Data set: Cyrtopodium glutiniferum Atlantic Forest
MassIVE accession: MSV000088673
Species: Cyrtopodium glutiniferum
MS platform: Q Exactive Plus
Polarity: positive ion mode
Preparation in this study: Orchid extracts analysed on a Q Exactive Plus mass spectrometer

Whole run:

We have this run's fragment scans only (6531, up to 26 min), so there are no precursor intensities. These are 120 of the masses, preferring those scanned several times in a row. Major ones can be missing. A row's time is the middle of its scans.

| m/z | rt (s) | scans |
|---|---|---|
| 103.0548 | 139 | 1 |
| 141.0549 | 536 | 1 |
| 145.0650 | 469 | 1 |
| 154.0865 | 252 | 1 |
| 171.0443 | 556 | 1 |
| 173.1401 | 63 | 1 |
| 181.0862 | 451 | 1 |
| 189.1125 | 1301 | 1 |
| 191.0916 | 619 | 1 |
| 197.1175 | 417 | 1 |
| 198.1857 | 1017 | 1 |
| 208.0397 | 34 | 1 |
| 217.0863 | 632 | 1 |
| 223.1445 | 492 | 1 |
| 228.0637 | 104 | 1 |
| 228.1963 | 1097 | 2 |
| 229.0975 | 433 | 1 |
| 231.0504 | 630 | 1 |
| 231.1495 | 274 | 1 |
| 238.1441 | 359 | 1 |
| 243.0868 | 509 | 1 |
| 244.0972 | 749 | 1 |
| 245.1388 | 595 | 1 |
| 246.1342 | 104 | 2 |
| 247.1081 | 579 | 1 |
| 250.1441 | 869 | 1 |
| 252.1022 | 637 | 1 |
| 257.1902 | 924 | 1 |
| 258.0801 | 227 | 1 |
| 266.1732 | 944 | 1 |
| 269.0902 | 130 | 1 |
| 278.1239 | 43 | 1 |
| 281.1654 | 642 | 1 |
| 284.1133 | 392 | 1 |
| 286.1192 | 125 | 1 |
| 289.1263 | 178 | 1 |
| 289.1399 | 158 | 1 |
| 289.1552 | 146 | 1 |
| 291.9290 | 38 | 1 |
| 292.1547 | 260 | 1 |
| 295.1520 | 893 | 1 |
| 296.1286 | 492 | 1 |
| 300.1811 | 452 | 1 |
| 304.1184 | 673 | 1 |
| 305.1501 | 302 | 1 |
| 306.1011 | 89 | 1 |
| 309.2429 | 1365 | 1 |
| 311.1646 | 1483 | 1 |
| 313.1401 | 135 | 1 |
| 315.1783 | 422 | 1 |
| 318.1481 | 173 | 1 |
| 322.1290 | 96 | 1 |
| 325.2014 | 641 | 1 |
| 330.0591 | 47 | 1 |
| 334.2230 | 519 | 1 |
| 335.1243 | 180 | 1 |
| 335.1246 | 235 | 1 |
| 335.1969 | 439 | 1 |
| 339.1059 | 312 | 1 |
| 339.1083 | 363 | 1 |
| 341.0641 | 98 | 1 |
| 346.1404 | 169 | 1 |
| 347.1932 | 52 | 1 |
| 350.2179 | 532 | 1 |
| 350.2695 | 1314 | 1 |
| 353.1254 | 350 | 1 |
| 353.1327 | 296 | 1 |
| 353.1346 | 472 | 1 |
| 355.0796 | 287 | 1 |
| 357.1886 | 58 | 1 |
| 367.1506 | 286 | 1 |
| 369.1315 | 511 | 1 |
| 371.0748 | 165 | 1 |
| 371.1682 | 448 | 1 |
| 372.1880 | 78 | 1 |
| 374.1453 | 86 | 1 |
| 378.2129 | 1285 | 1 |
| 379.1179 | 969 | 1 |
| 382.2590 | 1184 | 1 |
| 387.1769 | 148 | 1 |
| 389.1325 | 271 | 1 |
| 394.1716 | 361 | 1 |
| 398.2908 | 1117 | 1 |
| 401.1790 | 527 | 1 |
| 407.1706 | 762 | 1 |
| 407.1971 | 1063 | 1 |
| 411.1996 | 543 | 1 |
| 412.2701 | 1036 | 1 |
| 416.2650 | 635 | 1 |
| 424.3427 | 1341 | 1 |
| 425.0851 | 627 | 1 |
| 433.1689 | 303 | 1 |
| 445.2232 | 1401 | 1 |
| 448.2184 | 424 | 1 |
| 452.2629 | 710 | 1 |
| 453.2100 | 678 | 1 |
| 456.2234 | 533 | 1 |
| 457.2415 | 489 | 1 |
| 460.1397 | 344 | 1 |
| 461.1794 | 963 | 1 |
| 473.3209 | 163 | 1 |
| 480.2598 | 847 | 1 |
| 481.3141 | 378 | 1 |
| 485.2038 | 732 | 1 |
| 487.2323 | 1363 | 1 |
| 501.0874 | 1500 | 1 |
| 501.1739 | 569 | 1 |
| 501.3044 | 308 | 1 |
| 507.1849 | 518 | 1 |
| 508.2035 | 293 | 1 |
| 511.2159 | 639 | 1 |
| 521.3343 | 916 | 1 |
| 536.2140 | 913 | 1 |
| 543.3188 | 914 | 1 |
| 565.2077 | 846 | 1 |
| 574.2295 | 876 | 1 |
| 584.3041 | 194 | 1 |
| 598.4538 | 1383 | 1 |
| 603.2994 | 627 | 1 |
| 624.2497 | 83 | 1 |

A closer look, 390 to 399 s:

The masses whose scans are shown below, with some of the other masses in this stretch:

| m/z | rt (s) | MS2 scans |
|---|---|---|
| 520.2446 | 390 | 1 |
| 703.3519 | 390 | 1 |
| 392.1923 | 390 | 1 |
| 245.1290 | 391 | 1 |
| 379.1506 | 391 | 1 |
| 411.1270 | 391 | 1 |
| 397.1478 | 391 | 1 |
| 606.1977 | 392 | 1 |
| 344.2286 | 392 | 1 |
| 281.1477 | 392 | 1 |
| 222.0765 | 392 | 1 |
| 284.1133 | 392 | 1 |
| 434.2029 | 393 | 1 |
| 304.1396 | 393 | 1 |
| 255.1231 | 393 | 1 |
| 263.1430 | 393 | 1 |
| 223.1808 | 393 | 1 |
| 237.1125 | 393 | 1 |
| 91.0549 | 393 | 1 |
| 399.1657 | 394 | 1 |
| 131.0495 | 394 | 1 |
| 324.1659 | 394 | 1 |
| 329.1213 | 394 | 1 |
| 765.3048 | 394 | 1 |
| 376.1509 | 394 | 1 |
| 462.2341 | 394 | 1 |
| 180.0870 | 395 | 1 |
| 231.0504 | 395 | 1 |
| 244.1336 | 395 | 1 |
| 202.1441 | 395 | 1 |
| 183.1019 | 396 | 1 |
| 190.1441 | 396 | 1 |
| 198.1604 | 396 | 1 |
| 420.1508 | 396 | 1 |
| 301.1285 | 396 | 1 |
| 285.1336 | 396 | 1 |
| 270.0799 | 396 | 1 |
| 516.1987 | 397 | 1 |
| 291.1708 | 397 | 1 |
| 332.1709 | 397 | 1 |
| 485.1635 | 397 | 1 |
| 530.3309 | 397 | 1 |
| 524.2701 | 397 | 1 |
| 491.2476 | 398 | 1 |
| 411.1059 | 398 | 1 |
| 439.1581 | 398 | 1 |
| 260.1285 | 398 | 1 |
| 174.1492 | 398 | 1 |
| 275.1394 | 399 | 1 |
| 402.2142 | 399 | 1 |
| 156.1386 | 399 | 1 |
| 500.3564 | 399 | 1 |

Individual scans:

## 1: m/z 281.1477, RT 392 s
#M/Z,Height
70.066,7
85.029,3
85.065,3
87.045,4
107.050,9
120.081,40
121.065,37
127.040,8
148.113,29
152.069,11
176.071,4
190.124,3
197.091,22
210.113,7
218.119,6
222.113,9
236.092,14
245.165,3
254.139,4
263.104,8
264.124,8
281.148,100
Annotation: Tentative composition C12H22N2NaO4+. (p = 0.65).
Peak formulas, by exact mass:
- 70.066: C4H8N+
- 85.029: C4H5O2+
- 85.065: C5H9O+
- 87.045: C4H7O2+
- 107.050: C7H7O+
- 120.081: C8H10N+
- 121.065: C8H9O+
- 127.040: C6H7O3+
- 148.113: C10H14N+
- 152.069: C6H11NNaO2+
- 176.071: C10H10NO2+
- 190.124: C12H16NO+
- 197.091: C7H14N2NaO3+ loss of C5H8O
- 210.113: C11H16NO3+
- 222.113: C12H16NO3+
- 281.148: C12H22N2NaO4+ precursor

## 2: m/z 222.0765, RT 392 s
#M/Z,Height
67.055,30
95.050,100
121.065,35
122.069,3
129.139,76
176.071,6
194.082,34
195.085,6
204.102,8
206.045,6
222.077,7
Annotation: Composition C11H12NO4+; not identified further. (p = 0.99).
Peak formulas, by exact mass:
- 67.055: C5H7+
- 95.050: C6H7O+
- 121.065: C8H9O+
- 176.071: C10H10NO2+ loss of CH2O2
- 194.082: C10H12NO3+ loss of CO
- 206.045: C10H8NO4+ loss of CH4
- 222.077: C11H12NO4+ precursor

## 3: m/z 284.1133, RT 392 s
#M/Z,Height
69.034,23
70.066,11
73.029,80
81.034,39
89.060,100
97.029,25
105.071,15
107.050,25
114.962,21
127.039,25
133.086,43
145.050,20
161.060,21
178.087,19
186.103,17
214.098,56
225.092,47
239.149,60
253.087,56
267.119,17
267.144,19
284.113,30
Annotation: Tentative composition C13H18NO6+. This ion alone may not settle the call. (p = 0.88).
Peak formulas, by exact mass:
- 69.034: C4H5O+
- 70.066: C4H8N+
- 73.029: C3H5O2+
- 81.034: C5H5O+
- 89.060: C4H9O2+
- 97.029: C5H5O2+
- 105.071: C8H9+
- 107.050: C7H7O+
- 127.039: C6H7O3+
- 133.086: C6H13O3+
- 145.050: C6H9O4+
- 161.060: C10H9O2+
- 178.087: C10H12NO2+
- 284.113: C13H18NO6+ precursor

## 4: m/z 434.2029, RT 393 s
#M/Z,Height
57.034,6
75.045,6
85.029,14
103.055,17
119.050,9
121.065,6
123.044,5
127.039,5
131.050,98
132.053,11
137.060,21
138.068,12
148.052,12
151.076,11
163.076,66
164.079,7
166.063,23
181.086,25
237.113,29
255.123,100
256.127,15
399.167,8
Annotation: [M+NH4]+ of C19H28O10; a weak lead is COc1cc(C=CCO)ccc1OC(CO)COC1OC(CO)C(O)C(O)C1O or something close to it. (p = 0.52).
Ranked candidates for C19H28O10 [M+NH4]+:
- 28% COc1cc(C=CCO)ccc1OC(CO)COC1OC(CO)C(O)C(O)C1O
- 13% COc1cc(C=CCOC(CO)COC2OC(CO)C(O)C(O)C2O)ccc1O
- 59% not listed
Peak formulas, by exact mass:
- 57.034: C3H5O+
- 75.045: C3H7O2+
- 85.029: C4H5O2+
- 103.055: C8H7+
- 119.050: C8H7O+
- 121.065: C8H9O+
- 123.044: C7H7O2+
- 127.039: C6H7O3+
- 131.050: C9H7O+
- 137.060: C8H9O2+
- 138.068: C8H10O2+•
- 148.052: C9H8O2+•
- 151.076: C9H11O2+
- 163.076: C10H11O2+
- 166.063: C9H10O3+•
- 181.086: C10H13O3+
- 237.113: C13H17O4+
- 255.123: C13H19O5+
- 399.167: C19H27O9+ loss of H2O + NH3

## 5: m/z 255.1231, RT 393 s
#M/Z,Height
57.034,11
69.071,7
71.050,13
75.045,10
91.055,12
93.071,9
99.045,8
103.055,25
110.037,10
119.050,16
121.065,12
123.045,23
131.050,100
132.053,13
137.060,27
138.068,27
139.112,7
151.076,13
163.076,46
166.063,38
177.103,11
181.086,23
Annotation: Likely formula C13H18O5 ([M+H]+, ion C13H19O5+). (p = 0.87).
Peak formulas, by exact mass:
- 57.034: C3H5O+
- 69.071: C5H9+
- 71.050: C4H7O+
- 75.045: C3H7O2+
- 91.055: C7H7+
- 93.071: C7H9+
- 99.045: C5H7O2+
- 103.055: C8H7+
- 110.037: C6H6O2+•
- 119.050: C8H7O+
- 121.065: C8H9O+
- 123.045: C7H7O2+
- 131.050: C9H7O+
- 137.060: C8H9O2+
- 138.068: C8H10O2+•
- 139.112: C9H15O+
- 151.076: C9H11O2+
- 163.076: C10H11O2+ loss of C3H8O3
- 166.063: C9H10O3+•
- 181.086: C10H13O3+ loss of C3H6O2

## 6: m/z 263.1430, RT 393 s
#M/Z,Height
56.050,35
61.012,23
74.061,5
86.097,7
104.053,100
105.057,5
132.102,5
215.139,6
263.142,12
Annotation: Composition C11H23N2O3S+; not identified further. (p = 1.00). Class: Carboxylic acids and derivatives.
Peak formulas, by exact mass:
- 56.050: C3H6N+
- 61.012: C2H5S+
- 74.061: C3H8NO+
- 86.097: C5H12N+
- 104.053: C4H10NS+
- 132.102: C6H14NO2+
- 215.139: C10H19N2O3+ loss of CH4S
- 263.142: C11H23N2O3S+ precursor

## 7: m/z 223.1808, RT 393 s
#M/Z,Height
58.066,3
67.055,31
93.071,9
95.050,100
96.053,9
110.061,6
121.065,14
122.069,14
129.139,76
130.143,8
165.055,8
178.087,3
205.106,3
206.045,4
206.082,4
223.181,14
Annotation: Likely formula C13H22N2O ([M+H]+, ion C13H23N2O+). (p = 0.95).
Ranked candidates for C13H22N2O [M+H]+:
- 28% Nigragillin, CC=CC=CC(=O)N1CC(C)N(C)CC1C
- 10% 1-(2,4,6-trimethylpiperazin-1-yl)hexa-2,4-dien-1-one, CC=CC=CC(=O)N1C(C)CN(C)CC1C
- 62% not listed
Peak formulas, by exact mass:
- 67.055: C5H7+
- 93.071: C7H9+
- 95.050: C6H7O+
- 110.061: C6H8NO+
- 121.065: C8H9O+
- 129.139: C7H17N2+ loss of C6H6O
- 223.181: C13H23N2O+ precursor

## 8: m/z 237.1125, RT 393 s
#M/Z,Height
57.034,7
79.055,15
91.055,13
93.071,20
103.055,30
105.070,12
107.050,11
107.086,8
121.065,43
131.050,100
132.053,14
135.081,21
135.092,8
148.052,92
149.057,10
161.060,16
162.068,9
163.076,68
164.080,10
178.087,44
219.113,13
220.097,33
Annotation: Likely formula C13H16O4 ([M+H]+, ion C13H17O4+). (p = 0.97).
Peak formulas, by exact mass:
- 57.034: C3H5O+
- 79.055: C6H7+
- 91.055: C7H7+
- 93.071: C7H9+
- 103.055: C8H7+
- 105.070: C8H9+
- 107.050: C7H7O+
- 107.086: C8H11+
- 121.065: C8H9O+
- 131.050: C9H7O+
- 135.081: C9H11O+
- 148.052: C9H8O2+•
- 161.060: C10H9O2+ loss of C3H8O2
- 163.076: C10H11O2+ loss of C3H6O2

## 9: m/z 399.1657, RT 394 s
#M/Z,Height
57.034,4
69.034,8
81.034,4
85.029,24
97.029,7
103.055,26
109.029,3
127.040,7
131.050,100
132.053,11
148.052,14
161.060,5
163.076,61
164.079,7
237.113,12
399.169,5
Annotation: Elutes with scan 4, and the two masses fit one molecule, C19H28O10, as [M+NH4]+ there and [M+H-H2O]+ here. [M+H-H2O]+ of C19H28O10; a weak lead is COc1cc(C=CCO)ccc1OC(CO)COC1OC(CO)C(O)C(O)C1O or something close to it. (p = 0.50).
Ranked candidates for C19H28O10 [M+H-H2O]+:
- 9% COc1cc(C=CCO)ccc1OC(CO)COC1OC(CO)C(O)C(O)C1O
- 4% COc1cc(C=CCOC(CO)COC2OC(CO)C(O)C(O)C2O)ccc1O
- 87% not listed
Peak formulas, by exact mass:
- 69.034: C4H5O+
- 81.034: C5H5O+
- 85.029: C4H5O2+
- 97.029: C5H5O2+
- 103.055: C8H7+
- 127.040: C6H7O3+
- 131.050: C9H7O+
- 148.052: C9H8O2+•
- 161.060: C10H9O2+
- 163.076: C10H11O2+
- 237.113: C13H17O4+
- 399.169: C19H27O9+ precursor

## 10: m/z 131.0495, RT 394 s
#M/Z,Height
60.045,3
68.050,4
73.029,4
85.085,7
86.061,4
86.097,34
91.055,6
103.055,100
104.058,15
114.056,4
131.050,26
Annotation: Mass differences fit CO to 103.055. Low-mass fragments fit 103.055 C8H7+, 91.055 C7H7+. No confident formula. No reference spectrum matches.

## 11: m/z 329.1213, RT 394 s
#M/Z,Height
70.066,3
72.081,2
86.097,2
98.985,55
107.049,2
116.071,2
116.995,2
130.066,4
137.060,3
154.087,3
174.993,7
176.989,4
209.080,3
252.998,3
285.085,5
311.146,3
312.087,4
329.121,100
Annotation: Likely formula C13H22O8 ([M+Na]+, ion C13H22NaO8+). This ion alone may not settle the call. (p = 0.93).
Peak formulas, by exact mass:
- 137.060: C8H9O2+
- 209.080: C9H14NaO4+
- 329.121: C13H22NaO8+ precursor

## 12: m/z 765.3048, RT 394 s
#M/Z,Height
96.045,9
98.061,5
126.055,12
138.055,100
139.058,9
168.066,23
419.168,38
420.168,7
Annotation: Low-mass fragments fit 168.066 C8H10NO3+, 138.055 C7H8NO2+, 126.055 C6H8NO2+, 98.061 C5H8NO+, 96.045 C5H6NO+. No confident formula. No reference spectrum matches.

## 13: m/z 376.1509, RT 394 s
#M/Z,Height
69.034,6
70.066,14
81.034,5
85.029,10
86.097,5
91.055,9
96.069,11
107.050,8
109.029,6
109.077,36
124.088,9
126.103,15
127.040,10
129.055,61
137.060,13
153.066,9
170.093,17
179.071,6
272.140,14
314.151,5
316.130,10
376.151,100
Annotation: Likely formula C18H21N3O6 ([M+H]+, ion C18H22N3O6+). (p = 0.79). Class: Carboxylic acids and derivatives. A better scan would help confirm this.
Peak formulas, by exact mass:
- 69.034: C4H5O+
- 70.066: C4H8N+
- 81.034: C5H5O+
- 85.029: C4H5O2+
- 86.097: C5H12N+
- 91.055: C7H7+
- 107.050: C7H7O+
- 109.029: C6H5O2+
- 109.077: C6H9N2+
- 124.088: C6H10N3+
- 126.103: C6H12N3+
- 127.040: C6H7O3+
- 129.055: C6H9O3+
- 137.060: C8H9O2+
- 153.066: C7H9N2O2+
- 170.093: C7H12N3O2+
- 179.071: C10H11O3+
- 272.140: C15H18N3O2+
- 314.151: C17H20N3O3+ loss of CH2O3
- 316.130: C16H18N3O4+ loss of C2H4O2
- 376.151: C18H22N3O6+ precursor

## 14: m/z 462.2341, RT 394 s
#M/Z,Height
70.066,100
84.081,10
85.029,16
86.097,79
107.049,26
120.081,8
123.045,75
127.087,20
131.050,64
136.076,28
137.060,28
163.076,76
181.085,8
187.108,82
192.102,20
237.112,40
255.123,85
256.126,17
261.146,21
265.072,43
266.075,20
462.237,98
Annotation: Low-mass fragments fit 136.076 C8H10NO+, 127.087 C6H11N2O+, 123.045 C7H7O2+, 120.081 C8H10N+, 107.049 C7H7O+, 86.097 C5H12N+, 85.029 C4H5O2+, 84.081 C5H10N+. Possible markers: 136.076 (tyrosine immonium), 86.097 (leucine or isoleucine immonium). No confident formula. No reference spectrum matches.

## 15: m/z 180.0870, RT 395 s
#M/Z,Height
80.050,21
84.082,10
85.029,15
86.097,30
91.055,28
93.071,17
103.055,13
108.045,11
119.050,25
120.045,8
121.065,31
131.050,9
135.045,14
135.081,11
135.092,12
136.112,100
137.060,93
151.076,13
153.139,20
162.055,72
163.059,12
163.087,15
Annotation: Tentative composition C6H14NO5+. Some main peaks are unassigned, so the spectrum may be mixed.

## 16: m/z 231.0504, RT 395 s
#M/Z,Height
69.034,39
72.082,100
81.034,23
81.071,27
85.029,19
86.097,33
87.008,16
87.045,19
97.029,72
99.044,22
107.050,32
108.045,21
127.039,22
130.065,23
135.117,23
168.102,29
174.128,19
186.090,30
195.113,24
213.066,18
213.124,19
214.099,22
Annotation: Low-mass fragments fit 127.039 C6H7O3+, 108.045 C6H6NO+, 99.044 C5H7O2+, 97.029 C5H5O2+, 87.045 C4H7O2+, 87.008 C3H3O3+, 85.029 C4H5O2+, 81.034 C5H5O+. No confident formula. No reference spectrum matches.

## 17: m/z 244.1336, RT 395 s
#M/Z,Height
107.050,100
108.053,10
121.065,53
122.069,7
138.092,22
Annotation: Likely formula C15H17NO2 ([M+H]+, ion C15H18NO2+). (p = 0.99).
Ranked candidates for C15H17NO2 [M+H]+:
- 22% 4-[2-[(4-hydroxyphenyl)methylamino]ethyl]phenol, Oc1ccc(CCNCc2ccc(O)cc2)cc1
- 78% not listed
Peak formulas, by exact mass:
- 107.050: C7H7O+
- 121.065: C8H9O+
- 138.092: C8H12NO+

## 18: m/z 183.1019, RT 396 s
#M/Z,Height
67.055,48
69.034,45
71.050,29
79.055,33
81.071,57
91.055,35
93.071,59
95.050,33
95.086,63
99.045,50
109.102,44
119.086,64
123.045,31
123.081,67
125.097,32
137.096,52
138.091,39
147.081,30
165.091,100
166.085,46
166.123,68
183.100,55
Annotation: Mass differences fit H2O to 165.091, CH2O2 to 137.096, C2H4O2 to 123.081, CH2O2 + H2O to 119.086. Low-mass fragments fit 137.096 C9H13O+, 125.097 C8H13O+, 123.081 C8H11O+, 123.045 C7H7O2+, 119.086 C9H11+, 109.102 C8H13+, 99.045 C5H7O2+, 95.086 C7H11+, 95.050 C6H7O+, 93.071 C7H9+, 91.055 C7H7+, 81.071 C6H9+, 79.055 C6H7+, 71.050 C4H7O+, 69.034 C4H5O+. Possible markers: 91.055 (benzyl or tropylium). No confident formula. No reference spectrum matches.

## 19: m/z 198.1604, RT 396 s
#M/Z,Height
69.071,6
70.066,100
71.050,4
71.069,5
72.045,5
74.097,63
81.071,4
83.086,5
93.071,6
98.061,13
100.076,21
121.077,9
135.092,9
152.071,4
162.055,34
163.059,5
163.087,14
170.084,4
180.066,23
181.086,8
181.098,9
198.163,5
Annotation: Tentative composition C10H20N3O+. This ion alone may not settle the call. (p = 0.89).
Peak formulas, by exact mass:
- 69.071: C5H9+
- 70.066: C4H8N+
- 72.045: C3H6NO+
- 74.097: C4H12N+
- 83.086: C6H11+
- 93.071: C7H9+
- 98.061: C5H8NO+
- 100.076: C5H10NO+ loss of C5H10N2
- 121.077: C7H9N2+
- 135.092: C8H11N2+
- 198.163: C10H20N3O+ precursor

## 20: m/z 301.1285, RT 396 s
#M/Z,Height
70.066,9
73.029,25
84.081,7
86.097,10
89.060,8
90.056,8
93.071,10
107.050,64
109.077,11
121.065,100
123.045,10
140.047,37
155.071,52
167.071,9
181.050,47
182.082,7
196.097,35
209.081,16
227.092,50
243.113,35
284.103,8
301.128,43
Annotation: Likely formula C14H20O7 ([M+H]+, ion C14H21O7+). (p = 0.95).
Peak formulas, by exact mass:
- 73.029: C3H5O2+
- 89.060: C4H9O2+
- 93.071: C7H9+
- 107.050: C7H7O+
- 121.065: C8H9O+
- 123.045: C7H7O2+
- 140.047: C7H8O3+•
- 155.071: C8H11O3+
- 167.071: C9H11O3+
- 181.050: C9H9O4+
- 227.092: C11H15O5+ loss of C3H6O2
- 301.128: C14H21O7+ precursor

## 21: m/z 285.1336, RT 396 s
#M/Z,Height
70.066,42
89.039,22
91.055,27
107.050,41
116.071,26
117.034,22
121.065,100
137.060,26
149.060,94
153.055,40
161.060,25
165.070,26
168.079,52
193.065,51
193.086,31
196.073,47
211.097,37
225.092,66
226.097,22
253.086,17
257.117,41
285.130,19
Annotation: Low-mass fragments fit 153.055 C8H9O3+, 121.065 C8H9O+, 116.071 C5H10NO2+, 107.050 C7H7O+, 91.055 C7H7+, 89.039 C7H5+, 70.066 C4H8N+. Possible markers: 91.055 (benzyl or tropylium), 70.066 (proline immonium). No confident formula. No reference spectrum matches.

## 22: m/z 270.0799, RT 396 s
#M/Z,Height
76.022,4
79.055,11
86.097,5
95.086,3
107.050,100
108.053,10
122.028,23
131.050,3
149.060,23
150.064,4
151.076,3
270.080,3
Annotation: Likely formula C12H15NO4S ([M+H]+, ion C12H16NO4S+). (p = 0.96).
Ranked candidates for C12H15NO4S [M+H]+:
- 21% NC(CSC(CC(=O)O)c1ccccc1)C(=O)O (in silico)
- 79% not listed
Peak formulas, by exact mass:
- 79.055: C6H7+
- 86.097: C5H12N+
- 107.050: C7H7O+
- 122.028: C3H8NO2S+
- 149.060: C9H9O2+
- 270.080: C12H16NO4S+ precursor

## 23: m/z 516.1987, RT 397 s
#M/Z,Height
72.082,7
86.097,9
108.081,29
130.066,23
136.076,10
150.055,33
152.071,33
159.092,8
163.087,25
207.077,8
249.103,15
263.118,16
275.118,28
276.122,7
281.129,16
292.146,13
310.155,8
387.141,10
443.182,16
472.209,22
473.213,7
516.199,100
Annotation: Likely formula C25H29N3O9 ([M+H]+, ion C25H30N3O9+). (p = 0.85).
Ranked candidates for C25H29N3O9 [M+H]+:
- 21% Cc1ncc(COC2OC(CO)C(O)C(O)C2O)c(C2NC(C(=O)O)Cc3c2[nH]c2ccccc32)c1O (in silico)
- 79% not listed
Peak formulas, by exact mass:
- 72.082: C4H10N+
- 86.097: C5H12N+
- 108.081: C7H10N+
- 130.066: C9H8N+
- 136.076: C8H10NO+
- 150.055: C8H8NO2+
- 152.071: C8H10NO2+
- 159.092: C10H11N2+
- 163.087: C9H11N2O+
- 207.077: C10H11N2O3+
- 249.103: C16H13N2O+
- 263.118: C17H15N2O+
- 275.118: C18H15N2O+
- 281.129: C17H17N2O2+
- 292.146: C18H18N3O+
- 387.141: C16H23N2O9+
- 443.182: C23H27N2O7+ loss of C2H3NO2
- 472.209: C24H30N3O7+ loss of CO2
- 516.199: C25H30N3O9+ precursor

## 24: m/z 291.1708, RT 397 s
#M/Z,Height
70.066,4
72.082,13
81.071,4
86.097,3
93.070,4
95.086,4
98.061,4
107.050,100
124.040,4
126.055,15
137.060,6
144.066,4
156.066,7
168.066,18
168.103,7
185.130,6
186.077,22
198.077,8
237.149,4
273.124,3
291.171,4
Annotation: Likely formula C16H22N2O3 ([M+H]+, ion C16H23N2O3+). (p = 0.76).
Peak formulas, by exact mass:
- 72.082: C4H10N+
- 95.086: C7H11+
- 107.050: C7H7O+
- 126.055: C6H8NO2+
- 137.060: C8H9O2+
- 156.066: C7H10NO3+
- 168.066: C8H10NO3+
- 168.103: C9H14NO2+
- 185.130: C9H17N2O2+
- 237.149: C14H21O3+ loss of C2H2N2
- 291.171: C16H23N2O3+ precursor

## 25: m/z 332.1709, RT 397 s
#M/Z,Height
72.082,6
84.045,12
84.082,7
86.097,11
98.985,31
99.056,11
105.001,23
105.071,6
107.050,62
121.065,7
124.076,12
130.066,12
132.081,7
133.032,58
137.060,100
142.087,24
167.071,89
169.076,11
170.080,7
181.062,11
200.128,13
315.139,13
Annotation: Tentative composition C15H26NO7+. The call may need more than this one scan. (p = 0.63).
Peak formulas, by exact mass:
- 105.071: C8H9+
- 107.050: C7H7O+
- 121.065: C8H9O+
- 137.060: C8H9O2+
- 167.071: C9H11O3+
- 200.128: C10H18NO3+

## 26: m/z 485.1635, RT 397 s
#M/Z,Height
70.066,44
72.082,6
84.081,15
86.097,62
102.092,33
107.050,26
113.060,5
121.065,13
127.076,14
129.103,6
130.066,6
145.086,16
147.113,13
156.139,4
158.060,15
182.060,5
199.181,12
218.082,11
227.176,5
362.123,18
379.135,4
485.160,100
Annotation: Low-mass fragments fit 158.060 C10H8NO+, 156.139 C9H18NO+, 147.113 C6H15N2O2+, 145.086 C7H13O3+, 130.066 C9H8N+, 129.103 C6H13N2O+, 127.076 C7H11O2+, 121.065 C8H9O+, 113.060 C6H9O2+, 107.050 C7H7O+, 102.092 C5H12NO+, 86.097 C5H12N+, 84.081 C5H10N+, 72.082 C4H10N+, 70.066 C4H8N+. Possible markers: 86.097 (leucine or isoleucine immonium), 84.081 (lysine or pipecolate immonium), 70.066 (proline immonium). Ranked ion formulas (unconfirmed): C18H25N6O10+, score 0.19. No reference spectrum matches.

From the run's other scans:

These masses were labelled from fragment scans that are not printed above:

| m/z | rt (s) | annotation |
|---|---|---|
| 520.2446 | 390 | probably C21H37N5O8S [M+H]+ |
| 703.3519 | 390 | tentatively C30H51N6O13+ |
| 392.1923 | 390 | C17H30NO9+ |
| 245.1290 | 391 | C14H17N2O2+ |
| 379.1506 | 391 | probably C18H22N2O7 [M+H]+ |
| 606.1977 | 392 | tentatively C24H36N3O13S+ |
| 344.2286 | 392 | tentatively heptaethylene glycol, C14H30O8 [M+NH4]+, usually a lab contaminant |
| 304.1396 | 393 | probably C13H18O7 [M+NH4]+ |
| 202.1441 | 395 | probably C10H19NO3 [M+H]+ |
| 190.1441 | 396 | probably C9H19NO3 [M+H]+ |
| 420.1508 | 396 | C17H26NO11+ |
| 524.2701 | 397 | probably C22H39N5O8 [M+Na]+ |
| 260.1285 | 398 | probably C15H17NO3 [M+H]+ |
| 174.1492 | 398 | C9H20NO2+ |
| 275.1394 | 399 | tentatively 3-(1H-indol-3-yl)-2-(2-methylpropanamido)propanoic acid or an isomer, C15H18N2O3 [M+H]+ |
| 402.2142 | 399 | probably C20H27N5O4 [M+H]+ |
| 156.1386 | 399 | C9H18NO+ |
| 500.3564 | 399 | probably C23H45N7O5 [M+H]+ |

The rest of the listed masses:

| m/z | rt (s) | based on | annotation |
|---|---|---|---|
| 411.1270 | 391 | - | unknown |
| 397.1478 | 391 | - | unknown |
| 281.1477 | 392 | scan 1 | tentatively C12H22N2NaO4+ |
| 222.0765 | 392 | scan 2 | C11H12NO4+ |
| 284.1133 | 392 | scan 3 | tentatively C13H18NO6+ |
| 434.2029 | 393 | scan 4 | tentatively COc1cc(C=CCO)ccc1OC(CO)COC1OC(CO)C(O)C(O)C1O or an isomer, C19H28O10 [M+NH4]+ |
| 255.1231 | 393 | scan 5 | probably C13H18O5 [M+H]+ |
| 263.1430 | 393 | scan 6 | C11H23N2O3S+ |
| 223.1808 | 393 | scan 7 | probably C13H22N2O [M+H]+ |
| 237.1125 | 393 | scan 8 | probably C13H16O4 [M+H]+ |
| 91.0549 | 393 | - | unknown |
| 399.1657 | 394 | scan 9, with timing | probably [M+H-H2O]+ of the molecule that gives 434.2029 (tentatively COc1cc(C=CCO)ccc1OC(CO)COC1OC(CO)C(O)C(O)C1O or an isomer) |
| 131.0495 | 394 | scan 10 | unknown |
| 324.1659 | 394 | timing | probably [M+NH4]+ of the molecule that gives 329.1213 (C13H22O8) |
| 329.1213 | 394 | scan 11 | probably C13H22O8 [M+Na]+ |
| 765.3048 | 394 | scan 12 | unknown |
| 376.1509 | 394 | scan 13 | probably C18H21N3O6 [M+H]+ |
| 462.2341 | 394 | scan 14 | unknown |
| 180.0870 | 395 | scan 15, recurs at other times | tentatively C6H14NO5+ (the spectrum may be mixed) (perhaps background, or a peak's tail) |
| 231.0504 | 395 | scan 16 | unknown |
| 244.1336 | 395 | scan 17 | probably C15H17NO2 [M+H]+ |
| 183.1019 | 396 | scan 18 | unknown |
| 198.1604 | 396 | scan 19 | tentatively C10H20N3O+ |
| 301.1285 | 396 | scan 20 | probably C14H20O7 [M+H]+ |
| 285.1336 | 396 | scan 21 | unknown |
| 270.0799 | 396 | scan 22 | probably C12H15NO4S [M+H]+ |
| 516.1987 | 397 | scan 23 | probably C25H29N3O9 [M+H]+ |
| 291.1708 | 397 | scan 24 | probably C16H22N2O3 [M+H]+ |
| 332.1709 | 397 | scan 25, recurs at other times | tentatively C15H26NO7+ (perhaps background, or a peak's tail) |
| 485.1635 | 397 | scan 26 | unknown |
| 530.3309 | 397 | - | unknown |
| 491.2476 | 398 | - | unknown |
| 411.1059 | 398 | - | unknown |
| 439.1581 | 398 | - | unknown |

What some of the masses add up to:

- At 393 s, 2 masses probably come from one molecule, tentatively COc1cc(C=CCO)ccc1OC(CO)COC1OC(CO)C(O)C(O)C1O or an isomer (C19H28O10): 434.2029 [M+NH4]+ and 399.1657 [M+H-H2O]+.
- At 394 s, 2 masses probably come from one molecule, C13H22O8: 329.1213 [M+Na]+ and 324.1659 [M+NH4]+.